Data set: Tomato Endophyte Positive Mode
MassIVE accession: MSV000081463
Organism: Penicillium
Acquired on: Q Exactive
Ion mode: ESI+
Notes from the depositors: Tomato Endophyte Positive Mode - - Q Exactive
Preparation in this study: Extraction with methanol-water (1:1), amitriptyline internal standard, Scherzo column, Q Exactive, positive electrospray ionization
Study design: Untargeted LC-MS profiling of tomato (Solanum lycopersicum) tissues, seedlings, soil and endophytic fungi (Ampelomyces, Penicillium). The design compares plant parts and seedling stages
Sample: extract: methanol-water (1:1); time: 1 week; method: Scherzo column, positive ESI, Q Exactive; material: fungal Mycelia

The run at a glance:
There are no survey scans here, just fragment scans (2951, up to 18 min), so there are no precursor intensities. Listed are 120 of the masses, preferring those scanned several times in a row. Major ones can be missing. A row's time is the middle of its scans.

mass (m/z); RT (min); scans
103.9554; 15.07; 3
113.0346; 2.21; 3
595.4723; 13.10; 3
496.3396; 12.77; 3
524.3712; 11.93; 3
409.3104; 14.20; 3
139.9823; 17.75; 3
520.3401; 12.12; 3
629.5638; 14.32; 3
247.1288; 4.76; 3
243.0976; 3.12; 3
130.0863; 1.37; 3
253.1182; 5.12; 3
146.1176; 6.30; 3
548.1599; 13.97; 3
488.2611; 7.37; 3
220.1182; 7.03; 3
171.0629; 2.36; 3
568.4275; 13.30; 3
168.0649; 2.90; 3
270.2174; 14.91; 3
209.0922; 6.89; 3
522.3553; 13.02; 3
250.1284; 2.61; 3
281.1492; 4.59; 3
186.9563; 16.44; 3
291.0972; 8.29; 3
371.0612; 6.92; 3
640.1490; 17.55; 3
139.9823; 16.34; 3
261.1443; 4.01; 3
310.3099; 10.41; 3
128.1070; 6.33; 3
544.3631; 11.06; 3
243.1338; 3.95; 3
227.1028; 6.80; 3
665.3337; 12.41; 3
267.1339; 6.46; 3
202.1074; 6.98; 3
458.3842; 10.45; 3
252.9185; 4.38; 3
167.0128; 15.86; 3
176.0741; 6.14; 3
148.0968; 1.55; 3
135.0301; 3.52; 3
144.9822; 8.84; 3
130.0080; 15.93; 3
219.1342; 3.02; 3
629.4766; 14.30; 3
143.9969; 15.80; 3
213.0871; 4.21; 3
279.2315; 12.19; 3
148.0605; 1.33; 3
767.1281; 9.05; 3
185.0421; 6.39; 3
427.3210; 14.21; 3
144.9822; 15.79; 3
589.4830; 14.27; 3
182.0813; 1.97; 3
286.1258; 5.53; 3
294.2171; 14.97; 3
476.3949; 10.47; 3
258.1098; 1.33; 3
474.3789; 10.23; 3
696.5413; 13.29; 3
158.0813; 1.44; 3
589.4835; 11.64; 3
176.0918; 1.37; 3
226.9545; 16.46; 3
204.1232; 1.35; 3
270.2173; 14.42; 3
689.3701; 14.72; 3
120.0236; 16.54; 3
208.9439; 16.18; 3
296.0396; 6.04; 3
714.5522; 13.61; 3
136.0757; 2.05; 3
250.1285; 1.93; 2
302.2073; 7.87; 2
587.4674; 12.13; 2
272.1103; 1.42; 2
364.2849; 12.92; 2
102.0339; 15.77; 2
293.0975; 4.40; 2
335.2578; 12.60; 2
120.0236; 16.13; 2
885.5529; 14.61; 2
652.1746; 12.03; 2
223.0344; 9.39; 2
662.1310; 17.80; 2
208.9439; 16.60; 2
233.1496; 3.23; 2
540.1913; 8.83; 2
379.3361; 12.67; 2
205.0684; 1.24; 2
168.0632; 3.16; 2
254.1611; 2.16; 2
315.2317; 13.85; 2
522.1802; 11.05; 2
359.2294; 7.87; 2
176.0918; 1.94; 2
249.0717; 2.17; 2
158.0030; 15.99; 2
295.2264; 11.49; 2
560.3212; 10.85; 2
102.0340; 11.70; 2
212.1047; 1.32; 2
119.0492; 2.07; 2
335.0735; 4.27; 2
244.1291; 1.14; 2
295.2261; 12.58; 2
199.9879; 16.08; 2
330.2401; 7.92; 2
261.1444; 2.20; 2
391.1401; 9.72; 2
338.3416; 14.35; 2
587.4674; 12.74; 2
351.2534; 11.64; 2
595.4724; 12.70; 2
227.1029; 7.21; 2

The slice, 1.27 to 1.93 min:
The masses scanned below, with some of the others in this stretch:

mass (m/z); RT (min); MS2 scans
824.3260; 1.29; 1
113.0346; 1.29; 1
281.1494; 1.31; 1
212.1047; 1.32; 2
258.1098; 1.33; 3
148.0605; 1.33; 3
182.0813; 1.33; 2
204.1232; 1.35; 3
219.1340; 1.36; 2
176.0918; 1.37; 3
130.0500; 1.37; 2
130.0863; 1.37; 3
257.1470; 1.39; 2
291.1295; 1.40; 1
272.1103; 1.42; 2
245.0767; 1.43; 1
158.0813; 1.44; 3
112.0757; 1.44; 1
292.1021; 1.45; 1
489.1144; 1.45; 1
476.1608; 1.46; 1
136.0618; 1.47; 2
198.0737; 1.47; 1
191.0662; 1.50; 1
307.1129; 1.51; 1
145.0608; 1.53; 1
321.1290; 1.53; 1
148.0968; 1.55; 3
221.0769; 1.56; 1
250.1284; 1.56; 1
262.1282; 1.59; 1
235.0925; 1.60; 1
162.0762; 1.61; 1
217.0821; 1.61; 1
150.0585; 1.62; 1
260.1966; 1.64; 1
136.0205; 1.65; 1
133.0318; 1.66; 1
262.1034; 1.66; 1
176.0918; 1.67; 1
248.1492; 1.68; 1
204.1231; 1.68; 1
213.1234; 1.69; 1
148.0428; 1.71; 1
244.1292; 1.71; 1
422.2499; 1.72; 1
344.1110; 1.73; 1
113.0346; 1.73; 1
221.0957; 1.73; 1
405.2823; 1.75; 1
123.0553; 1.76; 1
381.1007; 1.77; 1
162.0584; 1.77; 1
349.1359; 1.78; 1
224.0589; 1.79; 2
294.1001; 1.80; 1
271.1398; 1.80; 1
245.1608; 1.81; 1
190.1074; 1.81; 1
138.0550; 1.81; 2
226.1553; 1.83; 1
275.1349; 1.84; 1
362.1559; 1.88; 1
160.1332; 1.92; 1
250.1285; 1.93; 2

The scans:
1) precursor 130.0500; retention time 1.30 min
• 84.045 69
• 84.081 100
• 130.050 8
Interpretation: Likely formula C5H7NO3 ([M+H]+, ion C5H8NO3+). Much of the strong signal is not assigned to this ion.

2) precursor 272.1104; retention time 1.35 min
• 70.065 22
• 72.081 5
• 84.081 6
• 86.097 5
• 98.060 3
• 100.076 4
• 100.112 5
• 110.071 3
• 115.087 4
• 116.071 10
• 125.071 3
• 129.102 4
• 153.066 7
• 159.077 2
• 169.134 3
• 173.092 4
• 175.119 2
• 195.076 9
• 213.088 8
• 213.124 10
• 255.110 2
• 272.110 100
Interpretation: Composition C10H19NNaO6+; not identified further. This ion alone may not settle the call.

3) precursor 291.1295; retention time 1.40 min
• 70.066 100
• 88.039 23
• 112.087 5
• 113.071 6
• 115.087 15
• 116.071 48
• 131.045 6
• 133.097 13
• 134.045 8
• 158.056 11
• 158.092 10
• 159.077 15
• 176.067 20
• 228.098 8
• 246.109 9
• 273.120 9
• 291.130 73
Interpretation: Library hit: Argininosuccinic acid; C10H18N4O6; [M+H]+; N=C(NCCCC(N)C(=O)O)NC(CC(=O)O)C(=O)O. Belongs to Carboxylic acids and derivatives.
Fragment ions: 70.066 C4H8N+ | 88.039 C3H6NO2+ | 112.087 C5H10N3+ | 113.071 C5H9N2O+ | 115.087 C5H11N2O+ | 116.071 C5H10NO2+ | 131.045 C4H7N2O3+ | 133.097 C5H13N2O2+ | 134.045 C4H8NO4+ | 158.056 C5H8N3O3+ | 159.077 C6H11N2O3+ | 176.067 C5H10N3O4+ | 228.098 C9H14N3O4+ (CH5NO2 lost) | 246.109 C9H16N3O5+ (CH3NO lost) | 273.120 C10H17N4O5+ (H2O lost) | 291.130 C10H19N4O6+ precursor

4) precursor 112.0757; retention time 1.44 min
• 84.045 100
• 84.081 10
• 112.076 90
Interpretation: Composition C6H10NO+; not identified further.
Fragment ions: 84.045 C4H6NO+ (C2H4 lost) | 84.081 C5H10N+ (CO lost) | 112.076 C6H10NO+ precursor

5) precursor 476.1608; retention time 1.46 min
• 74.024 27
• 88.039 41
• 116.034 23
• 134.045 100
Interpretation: Ranked ion formulas (unconfirmed): C29H22N3O4+ 0.20. Fragments with one fitting formula: 116.034 C4H6NO3+, 88.039 C3H6NO2+, 74.024 C2H4NO2+.

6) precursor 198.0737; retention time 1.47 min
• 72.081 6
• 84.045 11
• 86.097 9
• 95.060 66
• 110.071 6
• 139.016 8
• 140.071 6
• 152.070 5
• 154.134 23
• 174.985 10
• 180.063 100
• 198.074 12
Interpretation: Tentatively 2-(ethylamino)pentanedioic acid, CCNC(CCC(=O)O)C(=O)O (C7H13NO4, [M+Na]+). Likely class: Carboxylic acids and derivatives. This ion alone may not settle the call.
Fragment ions: 72.081 C4H10N+ | 84.045 C4H6NO+ | 86.097 C5H12N+ | 140.071 C7H10NO2+ | 180.063 C7H11NNaO3+ (H2O lost) | 198.074 C7H13NNaO4+ precursor

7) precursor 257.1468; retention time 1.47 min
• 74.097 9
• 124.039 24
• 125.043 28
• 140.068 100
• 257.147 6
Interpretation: Fragments with one fitting formula: 74.097 C4H12N+.

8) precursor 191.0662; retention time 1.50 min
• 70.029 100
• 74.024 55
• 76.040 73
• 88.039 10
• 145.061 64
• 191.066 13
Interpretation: Tentatively H-ASP(GLY-OH)-OH, NC(CC(=O)NCC(=O)O)C(=O)O (C6H10N2O5, [M+H]+). Likely class: Carboxylic acids and derivatives.
Fragment ions: 70.029 C3H4NO+ | 74.024 C2H4NO2+ | 76.040 C2H6NO2+ | 88.039 C3H6NO2+ | 145.061 C5H9N2O3+ (CH2O2 lost) | 191.066 C6H11N2O5+ precursor
Structure candidates for C6H10N2O5 [M+H]+, most likely first: 57% H-ASP(GLY-OH)-OH, NC(CC(=O)NCC(=O)O)C(=O)O | 8% NC(CC(=O)O)C(=O)NCC(=O)O | 35% other

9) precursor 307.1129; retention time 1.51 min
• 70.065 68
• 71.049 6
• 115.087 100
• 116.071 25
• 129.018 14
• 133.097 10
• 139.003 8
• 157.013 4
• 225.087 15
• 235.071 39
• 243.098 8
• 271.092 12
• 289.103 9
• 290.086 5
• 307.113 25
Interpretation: Likely formula C11H18N2O8 ([M+H]+, ion C11H19N2O8+). Likely class: Carboxylic acids and derivatives.
Fragment ions: 70.065 C4H8N+ | 71.049 C4H7O+ | 115.087 C5H11N2O+ | 116.071 C5H10NO2+ | 129.018 C5H5O4+ | 133.097 C5H13N2O2+ | 157.013 C6H5O5+ | 225.087 C10H13N2O4+ | 235.071 C11H11N2O4+ | 243.098 C10H15N2O5+ (CH2O2 + H2O lost) | 271.092 C11H15N2O6+ (2 H2O lost) | 289.103 C11H17N2O7+ (H2O lost) | 290.086 C11H16NO8+ (NH3 lost) | 307.113 C11H19N2O8+ precursor
Structure candidates for C11H18N2O8 [M+H]+, most likely first: 12% NCCCC(NC(=O)CC(O)(CC(=O)O)C(=O)O)C(=O)O (in silico) | 8% delta-Citryl-d-ornithine, NC(CCCNC(=O)CC(O)(CC(=O)O)C(=O)O)C(=O)O | 3% NCCCC(NC(=O)C(O)(CC(=O)O)CC(=O)O)C(=O)O (in silico) | 77% other

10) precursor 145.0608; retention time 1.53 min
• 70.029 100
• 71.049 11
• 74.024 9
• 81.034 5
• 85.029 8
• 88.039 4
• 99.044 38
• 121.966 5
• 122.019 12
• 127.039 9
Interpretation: Tentative composition C5H9N2O3+.
Fragment ions: 70.029 C3H4NO+ (C2H5NO2 lost) | 71.049 C4H7O+ (CH2N2O2 lost) | 74.024 C2H4NO2+ (C3H5NO lost) | 85.029 C4H5O2+ (CH4N2O lost) | 88.039 C3H6NO2+ (C2H3NO lost)

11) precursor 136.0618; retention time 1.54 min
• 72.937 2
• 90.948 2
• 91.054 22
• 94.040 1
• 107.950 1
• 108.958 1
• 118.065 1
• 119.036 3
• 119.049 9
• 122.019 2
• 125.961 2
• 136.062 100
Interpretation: Composition C5H6N5+; not identified further.

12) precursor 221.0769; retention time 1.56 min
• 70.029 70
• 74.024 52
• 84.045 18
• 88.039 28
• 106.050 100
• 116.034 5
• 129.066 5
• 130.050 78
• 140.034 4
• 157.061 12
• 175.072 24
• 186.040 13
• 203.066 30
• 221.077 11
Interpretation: Likely formula C7H12N2O6 ([M+H]+, ion C7H13N2O6+).
Fragment ions: 70.029 C3H4NO+ | 74.024 C2H4NO2+ | 84.045 C4H6NO+ | 88.039 C3H6NO2+ | 106.050 C3H8NO3+ | 116.034 C4H6NO3+ | 129.066 C5H9N2O2+ (C2H4O4 lost) | 130.050 C5H8NO3+ (C2H5NO3 lost) | 140.034 C6H6NO3+ | 157.061 C6H9N2O3+ (CH2O2 + H2O lost) | 175.072 C6H11N2O4+ (CH2O2 lost) | 186.040 C7H8NO5+ (H2O + NH3 lost) | 203.066 C7H11N2O5+ (H2O lost) | 221.077 C7H13N2O6+ precursor
Structure candidates for C7H12N2O6 [M+H]+, most likely first: 37% beta-Aspartylserine, NC(CC(=O)NC(CO)C(=O)O)C(=O)O | 4% Asp-Ser, NC(CC(=O)O)C(=O)NC(CO)C(=O)O | 59% other

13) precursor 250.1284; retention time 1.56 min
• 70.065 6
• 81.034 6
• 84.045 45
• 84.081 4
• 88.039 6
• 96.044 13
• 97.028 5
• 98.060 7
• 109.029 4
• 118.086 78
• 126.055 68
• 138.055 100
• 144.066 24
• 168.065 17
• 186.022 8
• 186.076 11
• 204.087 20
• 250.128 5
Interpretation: [M+H]+ of C10H19NO6; a weak lead is CCOC1OC(CO)C(O)C(O)C1NC(C)=O or something close to it. Likely class: Organooxygen compounds.
Fragment ions: 70.065 C4H8N+ | 81.034 C5H5O+ | 84.045 C4H6NO+ | 84.081 C5H10N+ | 88.039 C3H6NO2+ | 96.044 C5H6NO+ | 97.028 C5H5O2+ | 98.060 C5H8NO+ | 109.029 C6H5O2+ | 118.086 C5H12NO2+ | 126.055 C6H8NO2+ | 138.055 C7H8NO2+ | 144.066 C6H10NO3+ | 168.065 C8H10NO3+ | 186.076 C8H12NO4+ | 204.087 C8H14NO5+ (C2H6O lost) | 250.128 C10H20NO6+ precursor
Structure candidates for C10H19NO6 [M+H]+, most likely first: 39% CCOC1OC(CO)C(O)C(O)C1NC(C)=O | 61% other

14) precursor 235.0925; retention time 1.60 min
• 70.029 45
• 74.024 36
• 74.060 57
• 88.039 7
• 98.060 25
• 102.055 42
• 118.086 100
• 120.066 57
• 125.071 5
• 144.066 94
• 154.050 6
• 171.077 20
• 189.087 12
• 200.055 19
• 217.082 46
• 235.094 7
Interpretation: Likely formula C8H14N2O6 ([M+H]+, ion C8H15N2O6+).
Fragment ions: 70.029 C3H4NO+ | 74.024 C2H4NO2+ | 74.060 C3H8NO+ | 88.039 C3H6NO2+ | 98.060 C5H8NO+ | 102.055 C4H8NO2+ | 118.086 C5H12NO2+ | 120.066 C4H10NO3+ | 125.071 C6H9N2O+ | 144.066 C6H10NO3+ (C2H5NO3 lost) | 154.050 C7H8NO3+ | 171.077 C7H11N2O3+ (CH2O2 + H2O lost) | 189.087 C7H13N2O4+ (CH2O2 lost) | 200.055 C8H10NO5+ (H2O + NH3 lost) | 217.082 C8H13N2O5+ (H2O lost) | 235.094 C8H15N2O6+ precursor
Structure candidates for C8H14N2O6 [M+H]+, most likely first: 28% beta-aspartyl-threonine, CC(O)C(NC(=O)CC(N)C(=O)O)C(=O)O | 5% aspartylthreonine, CC(O)C(NC(=O)C(N)CC(=O)O)C(=O)O | 67% other

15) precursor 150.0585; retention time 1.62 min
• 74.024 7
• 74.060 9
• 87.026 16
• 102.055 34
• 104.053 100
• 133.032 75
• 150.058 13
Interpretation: Neutral formula C5H11NO2S ([M+H]+); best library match Methionine, SMILES CSCCC(N)C(=O)O. Belongs to Carboxylic acids and derivatives.
Fragment ions: 74.024 C2H4NO2+ (C3H8S lost) | 74.060 C3H8NO+ (C2H4OS lost) | 87.026 C4H7S+ (CH5NO2 lost) | 102.055 C4H8NO2+ (CH4S lost) | 104.053 C4H10NS+ (CH2O2 lost) | 133.032 C5H9O2S+ (NH3 lost) | 150.058 C5H12NO2S+ precursor

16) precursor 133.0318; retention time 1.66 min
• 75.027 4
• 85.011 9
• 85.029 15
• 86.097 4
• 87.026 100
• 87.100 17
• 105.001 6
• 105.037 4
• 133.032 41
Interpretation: Comes out with scan 15, and together they fit one molecule, C5H11NO2S, as [M+H]+ there and [M+H-NH3]+ here. The ion is then C5H9O2S+.
Fragment ions: 75.027 C3H7S+ (C2H2O2 lost) | 85.011 C4H5S+ (CH4O2 lost) | 85.029 C4H5O2+ (CH4S lost) | 87.026 C4H7S+ (CH2O2 lost) | 105.001 C3H5O2S+ (C2H4 lost) | 105.037 C4H9OS+ (CO lost) | 133.032 C5H9O2S+ precursor

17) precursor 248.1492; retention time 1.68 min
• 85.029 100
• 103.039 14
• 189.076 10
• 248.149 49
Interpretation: Level 3: CAR 4:0;O | C11H21NO5 | [M+H]+. The places of the oxygens and of any double bond are not determined.
Fragment ions: 85.029 C4H5O2+ | 103.039 C4H7O3+ | 189.076 C8H13O5+ (C3H9N lost) | 248.149 C11H22NO5+ precursor

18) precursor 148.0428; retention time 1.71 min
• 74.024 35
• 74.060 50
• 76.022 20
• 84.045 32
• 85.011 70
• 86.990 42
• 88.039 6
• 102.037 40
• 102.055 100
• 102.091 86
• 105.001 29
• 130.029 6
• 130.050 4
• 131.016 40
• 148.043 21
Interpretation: Composition C5H10NO2S+; not identified further. Likely class: Carboxylic acids and derivatives.
Fragment ions: 74.024 C2H4NO2+ (C3H6S lost) | 74.060 C3H8NO+ (C2H2OS lost) | 76.022 C2H6NS+ (C3H4O2 lost) | 84.045 C4H6NO+ (CH4OS lost) | 85.011 C4H5S+ (CH5NO2 lost) | 86.990 C3H3OS+ (C2H7NO lost) | 88.039 C3H6NO2+ (C2H4S lost) | 102.037 C4H8NS+ (CH2O2 lost) | 102.055 C4H8NO2+ (CH2S lost) | 105.001 C3H5O2S+ (C2H5N lost) | 131.016 C5H7O2S+ (NH3 lost) | 148.043 C5H10NO2S+ precursor

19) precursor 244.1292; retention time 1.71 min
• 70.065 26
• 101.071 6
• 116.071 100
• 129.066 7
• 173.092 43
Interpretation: Likely formula C10H17N3O4 ([M+H]+, ion C10H18N3O4+).
Fragment ions: 70.065 C4H8N+ | 101.071 C4H9N2O+ | 116.071 C5H10NO2+ | 129.066 C5H9N2O2+ | 173.092 C7H13N2O3+ (C3H5NO lost)
Structure candidates for C10H17N3O4 [M+H]+, most likely first: 30% alanylglycyl-proline, CC(N)C(=O)NCC(=O)N1CCCC1C(=O)O | 3% CC(N)C(=O)NCC(=O)OC(=O)C1CCCN1 | 3% CC(N)C(=O)N(CC(=O)O)C(=O)C1CCCN1 | 64% other

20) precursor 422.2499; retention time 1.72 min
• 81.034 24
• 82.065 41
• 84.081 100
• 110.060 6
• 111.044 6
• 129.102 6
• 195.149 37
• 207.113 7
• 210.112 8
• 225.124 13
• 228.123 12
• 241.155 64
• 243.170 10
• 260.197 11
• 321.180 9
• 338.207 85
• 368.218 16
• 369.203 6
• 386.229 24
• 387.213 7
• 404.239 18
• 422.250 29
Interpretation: Likely formula C18H35N3O8 ([M+H]+, ion C18H36N3O8+). Likely class: Carboxylic acids and derivatives.
Fragment ions: 81.034 C5H5O+ | 82.065 C5H8N+ | 84.081 C5H10N+ | 110.060 C6H8NO+ | 111.044 C6H7O2+ | 129.102 C6H13N2O+ | 195.149 C11H19N2O+ | 207.113 C11H15N2O2+ | 210.112 C11H16NO3+ | 225.124 C11H17N2O3+ | 228.123 C11H18NO4+ | 241.155 C12H21N2O3+ | 243.170 C12H23N2O3+ | 260.197 C12H26N3O3+ | 321.180 C17H25N2O4+ | 338.207 C17H28N3O4+ | 368.218 C18H30N3O5+ (3 H2O lost) | 369.203 C18H29N2O6+ (2 H2O + NH3 lost) | 386.229 C18H32N3O6+ (2 H2O lost) | 387.213 C18H31N2O7+ (H2O + NH3 lost) | 404.239 C18H34N3O7+ (H2O lost) | 422.250 C18H36N3O8+ precursor

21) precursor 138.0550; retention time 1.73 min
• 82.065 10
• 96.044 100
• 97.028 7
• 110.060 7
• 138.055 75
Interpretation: Composition C7H8NO2+; not identified further. Possibly formed in the source.
Fragment ions: 82.065 C5H8N+ (C2O2 lost) | 96.044 C5H6NO+ (C2H2O lost) | 97.028 C5H5O2+ (C2H3N lost) | 110.060 C6H8NO+ (CO lost) | 138.055 C7H8NO2+ precursor

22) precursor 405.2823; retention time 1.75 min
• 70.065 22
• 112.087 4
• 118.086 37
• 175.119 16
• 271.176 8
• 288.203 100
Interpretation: Fragments with one fitting formula: 118.086 C5H12NO2+, 70.065 C4H8N+. Possible markers: 70.065 (proline immonium).

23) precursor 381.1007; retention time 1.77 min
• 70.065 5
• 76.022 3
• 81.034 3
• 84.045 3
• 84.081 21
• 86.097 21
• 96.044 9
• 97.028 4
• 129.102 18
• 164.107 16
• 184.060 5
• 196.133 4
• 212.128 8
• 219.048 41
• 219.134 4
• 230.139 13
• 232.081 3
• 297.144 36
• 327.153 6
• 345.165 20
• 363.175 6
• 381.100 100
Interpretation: Losses from the precursor: C6H10O5 to 219.048. Fragments with one fitting formula: 164.107 C10H14NO+, 129.102 C6H13N2O+, 97.028 C5H5O2+, 96.044 C5H6NO+, 86.097 C5H12N+, 84.081 C5H10N+, 84.045 C4H6NO+, 81.034 C5H5O+, 70.065 C4H8N+. Possible markers: 86.097 (leucine or isoleucine immonium), 84.081 (lysine or pipecolate immonium).

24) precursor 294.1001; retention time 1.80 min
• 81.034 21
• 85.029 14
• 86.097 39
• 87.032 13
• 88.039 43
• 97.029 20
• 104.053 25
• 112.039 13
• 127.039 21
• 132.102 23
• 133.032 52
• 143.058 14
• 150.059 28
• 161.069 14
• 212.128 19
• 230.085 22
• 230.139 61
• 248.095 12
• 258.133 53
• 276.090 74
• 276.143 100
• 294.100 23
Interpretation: Losses from the precursor: H2O to 276.090, CH2O2 to 248.095, CH2O2 + H2O to 230.085. Fragments with one fitting formula: 132.102 C6H14NO2+, 127.039 C6H7O3+, 112.039 C5H6NO2+, 97.029 C5H5O2+, 88.039 C3H6NO2+, 86.097 C5H12N+, 85.029 C4H5O2+, 81.034 C5H5O+. Possible markers: 86.097 (leucine or isoleucine immonium).

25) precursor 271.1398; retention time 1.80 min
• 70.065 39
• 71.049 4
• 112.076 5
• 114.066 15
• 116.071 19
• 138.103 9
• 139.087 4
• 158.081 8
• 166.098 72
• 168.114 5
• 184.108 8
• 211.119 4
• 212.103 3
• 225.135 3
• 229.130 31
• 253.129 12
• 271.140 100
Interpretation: Likely formula C11H18N4O4 ([M+H]+, ion C11H19N4O4+). Likely class: Carboxylic acids and derivatives.
Fragment ions: 70.065 C4H8N+ | 71.049 C4H7O+ | 112.076 C6H10NO+ | 114.066 C4H8N3O+ | 116.071 C5H10NO2+ | 138.103 C7H12N3+ | 139.087 C7H11N2O+ | 158.081 C7H12NO3+ | 166.098 C8H12N3O+ | 168.114 C8H14N3O+ | 184.108 C8H14N3O2+ (C3H5NO2 lost) | 211.119 C9H15N4O2+ (C2H4O2 lost) | 212.103 C9H14N3O3+ (C2H5NO lost) | 225.135 C10H17N4O2+ (CH2O2 lost) | 229.130 C9H17N4O3+ (C2H2O lost) | 253.129 C11H17N4O3+ (H2O lost) | 271.140 C11H19N4O4+ precursor
Structure candidates for C11H18N4O4 [M+H]+, most likely first: 20% CC(=O)NC(CCCN=C1NC(=O)C(C)N1)C(=O)O (in silico) | 80% other

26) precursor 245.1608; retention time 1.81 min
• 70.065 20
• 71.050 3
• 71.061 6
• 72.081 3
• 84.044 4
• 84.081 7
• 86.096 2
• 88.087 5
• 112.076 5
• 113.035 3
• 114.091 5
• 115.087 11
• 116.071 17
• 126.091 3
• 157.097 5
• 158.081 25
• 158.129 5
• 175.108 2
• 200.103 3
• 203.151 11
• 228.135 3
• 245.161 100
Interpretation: Likely formula C10H20N4O3 ([M+H]+, ion C10H21N4O3+). Likely class: Carboxylic acids and derivatives.
Fragment ions: 70.065 C4H8N+ | 71.050 C4H7O+ | 71.061 C3H7N2+ | 72.081 C4H10N+ | 84.044 C4H6NO+ | 84.081 C5H10N+ | 86.096 C5H12N+ | 88.087 C3H10N3+ | 112.076 C6H10NO+ | 113.035 C4H5N2O2+ | 114.091 C6H12NO+ | 115.087 C5H11N2O+ | 116.071 C5H10NO2+ | 126.091 C7H12NO+ | 157.097 C7H13N2O2+ (C3H8N2O lost) | 158.081 C7H12NO3+ (C3H9N3 lost) | 158.129 C7H16N3O+ (C3H5NO2 lost) | 175.108 C7H15N2O3+ (C3H6N2 lost) | 200.103 C8H14N3O3+ (C2H7N lost) | 203.151 C8H19N4O2+ (C2H2O lost) | 228.135 C10H18N3O3+ (NH3 lost) | 245.161 C10H21N4O3+ precursor
Structure candidates for C10H20N4O3 [M+H]+, most likely first: 10% CC(=O)NC(CCCNC(=N)N(C)C)C(=O)O (in silico) | 4% CN=C(NC)NCCCC(NC(C)=O)C(=O)O (in silico) | 86% other

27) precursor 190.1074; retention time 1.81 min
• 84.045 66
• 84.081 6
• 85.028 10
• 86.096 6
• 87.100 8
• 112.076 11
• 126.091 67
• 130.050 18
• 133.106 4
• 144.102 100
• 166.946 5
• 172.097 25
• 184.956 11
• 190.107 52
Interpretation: [M+H]+ of C8H15NO4; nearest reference CCCNC(CCC(=O)O)C(=O)O, or a close isomer.
Fragment ions: 84.045 C4H6NO+ | 85.028 C4H5O2+ | 126.091 C7H12NO+ (CH2O2 + H2O lost) | 130.050 C5H8NO3+ (C3H8O lost) | 144.102 C7H14NO2+ (CH2O2 lost) | 172.097 C8H14NO3+ (H2O lost) | 190.107 C8H16NO4+ precursor

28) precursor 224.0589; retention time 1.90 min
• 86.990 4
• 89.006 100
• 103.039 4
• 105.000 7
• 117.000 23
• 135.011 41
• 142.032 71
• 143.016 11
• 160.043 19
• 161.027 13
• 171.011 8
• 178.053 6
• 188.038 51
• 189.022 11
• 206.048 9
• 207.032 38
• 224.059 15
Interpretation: Likely formula C7H13NO5S ([M+H]+, ion C7H14NO5S+). Likely class: Carboxylic acids and derivatives.
Fragment ions: 86.990 C3H3OS+ | 89.006 C3H5OS+ | 103.039 C4H7O3+ | 105.000 C3H5O2S+ | 117.000 C4H5O2S+ | 135.011 C4H7O3S+ (C3H7NO2 lost) | 142.032 C6H8NOS+ | 143.016 C6H7O2S+ | 160.043 C6H10NO2S+ (CH2O2 + H2O lost) | 161.027 C6H9O3S+ (CH5NO2 lost) | 171.011 C7H7O3S+ (2 H2O + NH3 lost) | 178.053 C6H12NO3S+ (CH2O2 lost) | 188.038 C7H10NO3S+ (2 H2O lost) | 189.022 C7H9O4S+ (H2O + NH3 lost) | 206.048 C7H12NO4S+ (H2O lost) | 207.032 C7H11O5S+ (NH3 lost) | 224.059 C7H14NO5S+ precursor
Structure candidates for C7H13NO5S [M+H]+, most likely first: 19% NC(CSC(CCO)C(=O)O)C(=O)O (in silico) | 14% NC(CSCCC(O)C(=O)O)C(=O)O | 67% other

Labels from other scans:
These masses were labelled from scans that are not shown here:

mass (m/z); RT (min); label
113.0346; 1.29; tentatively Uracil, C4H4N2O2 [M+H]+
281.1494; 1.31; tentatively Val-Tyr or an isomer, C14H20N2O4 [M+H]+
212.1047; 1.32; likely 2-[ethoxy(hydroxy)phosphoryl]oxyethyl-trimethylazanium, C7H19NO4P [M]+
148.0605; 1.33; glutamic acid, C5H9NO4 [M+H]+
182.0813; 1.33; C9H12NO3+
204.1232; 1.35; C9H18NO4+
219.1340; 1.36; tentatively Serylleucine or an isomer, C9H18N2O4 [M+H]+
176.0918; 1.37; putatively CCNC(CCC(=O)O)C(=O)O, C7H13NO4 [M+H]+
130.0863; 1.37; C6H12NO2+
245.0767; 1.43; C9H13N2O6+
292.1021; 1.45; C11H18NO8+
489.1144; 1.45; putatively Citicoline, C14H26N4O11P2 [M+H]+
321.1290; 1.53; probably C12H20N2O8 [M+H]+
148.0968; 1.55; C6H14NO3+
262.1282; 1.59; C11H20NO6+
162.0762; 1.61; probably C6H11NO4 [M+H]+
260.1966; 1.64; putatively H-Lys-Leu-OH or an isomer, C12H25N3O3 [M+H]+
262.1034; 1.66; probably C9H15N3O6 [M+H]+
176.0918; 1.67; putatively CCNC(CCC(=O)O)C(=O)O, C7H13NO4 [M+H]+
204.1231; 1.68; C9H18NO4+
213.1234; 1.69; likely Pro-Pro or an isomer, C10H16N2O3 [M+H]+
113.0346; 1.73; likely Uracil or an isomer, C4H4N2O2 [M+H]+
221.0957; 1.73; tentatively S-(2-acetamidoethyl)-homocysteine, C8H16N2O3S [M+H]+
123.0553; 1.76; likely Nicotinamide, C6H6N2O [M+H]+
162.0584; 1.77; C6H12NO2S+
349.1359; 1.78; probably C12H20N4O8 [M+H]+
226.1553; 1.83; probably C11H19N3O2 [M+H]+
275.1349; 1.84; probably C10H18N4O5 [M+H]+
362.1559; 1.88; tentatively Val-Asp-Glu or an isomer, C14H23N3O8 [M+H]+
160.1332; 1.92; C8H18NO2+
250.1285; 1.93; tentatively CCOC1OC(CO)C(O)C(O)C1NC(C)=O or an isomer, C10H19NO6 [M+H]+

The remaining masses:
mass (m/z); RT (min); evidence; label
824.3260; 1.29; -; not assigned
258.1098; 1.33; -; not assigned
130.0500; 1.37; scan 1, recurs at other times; probably C5H7NO3 [M+H]+ (the spectrum may be mixed) (perhaps background, or a peak's tail)
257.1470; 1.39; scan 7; not assigned
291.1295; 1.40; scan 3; putatively Argininosuccinic acid, C10H18N4O6 [M+H]+
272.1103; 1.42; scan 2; probably C10H19NNaO6+
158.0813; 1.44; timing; probably [M+H-H2O]+ of the molecule that gives 176.0918 (putatively CCNC(CCC(=O)O)C(=O)O)
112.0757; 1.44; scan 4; C6H10NO+
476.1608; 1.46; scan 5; not assigned
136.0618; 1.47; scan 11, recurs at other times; probably C5H6N5+ (perhaps background, or a peak's tail)
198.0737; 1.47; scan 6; tentatively 2-(ethylamino)pentanedioic acid, C7H13NO4 [M+Na]+
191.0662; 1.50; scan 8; tentatively H-ASP(GLY-OH)-OH, C6H10N2O5 [M+H]+
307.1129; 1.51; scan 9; probably C11H18N2O8 [M+H]+
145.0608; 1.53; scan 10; tentatively C5H9N2O3+
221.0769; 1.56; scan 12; probably C7H12N2O6 [M+H]+
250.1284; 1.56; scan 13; tentatively CCOC1OC(CO)C(O)C(O)C1NC(C)=O or an isomer, C10H19NO6 [M+H]+
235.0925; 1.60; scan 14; probably C8H14N2O6 [M+H]+
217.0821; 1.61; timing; probably [M+H-H2O]+ of the molecule that gives 235.0925 (C8H14N2O6)
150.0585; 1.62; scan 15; putatively Methionine, C5H11NO2S [M+H]+
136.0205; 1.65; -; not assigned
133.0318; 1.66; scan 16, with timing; probably [M+H-NH3]+ of the molecule that gives 150.0585 (putatively Methionine)
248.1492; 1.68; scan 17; CAR 4:0;O, C11H21NO5 [M+H]+
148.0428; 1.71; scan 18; C5H10NO2S+
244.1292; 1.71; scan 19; probably C10H17N3O4 [M+H]+
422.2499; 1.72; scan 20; probably C18H35N3O8 [M+H]+
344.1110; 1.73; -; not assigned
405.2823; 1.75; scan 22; not assigned
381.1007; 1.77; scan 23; not assigned
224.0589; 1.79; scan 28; probably C7H13NO5S [M+H]+
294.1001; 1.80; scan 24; not assigned
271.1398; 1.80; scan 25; probably C11H18N4O4 [M+H]+
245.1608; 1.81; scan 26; probably C10H20N4O3 [M+H]+
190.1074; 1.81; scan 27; tentatively CCCNC(CCC(=O)O)C(=O)O or an isomer, C8H15NO4 [M+H]+
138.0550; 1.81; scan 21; C7H8NO2+

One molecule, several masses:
- At 1.37 min, 2 masses probably come from one molecule, putatively CCNC(CCC(=O)O)C(=O)O (C7H13NO4): 176.0918 [M+H]+ and 158.0813 [M+H-H2O]+.
- At 1.60 min, 2 masses probably come from one molecule, C8H14N2O6: 235.0925 [M+H]+ and 217.0821 [M+H-H2O]+.
- At 1.62 min, 2 masses probably come from one molecule, putatively Methionine (C5H11NO2S): 150.0585 [M+H]+ and 133.0318 [M+H-NH3]+.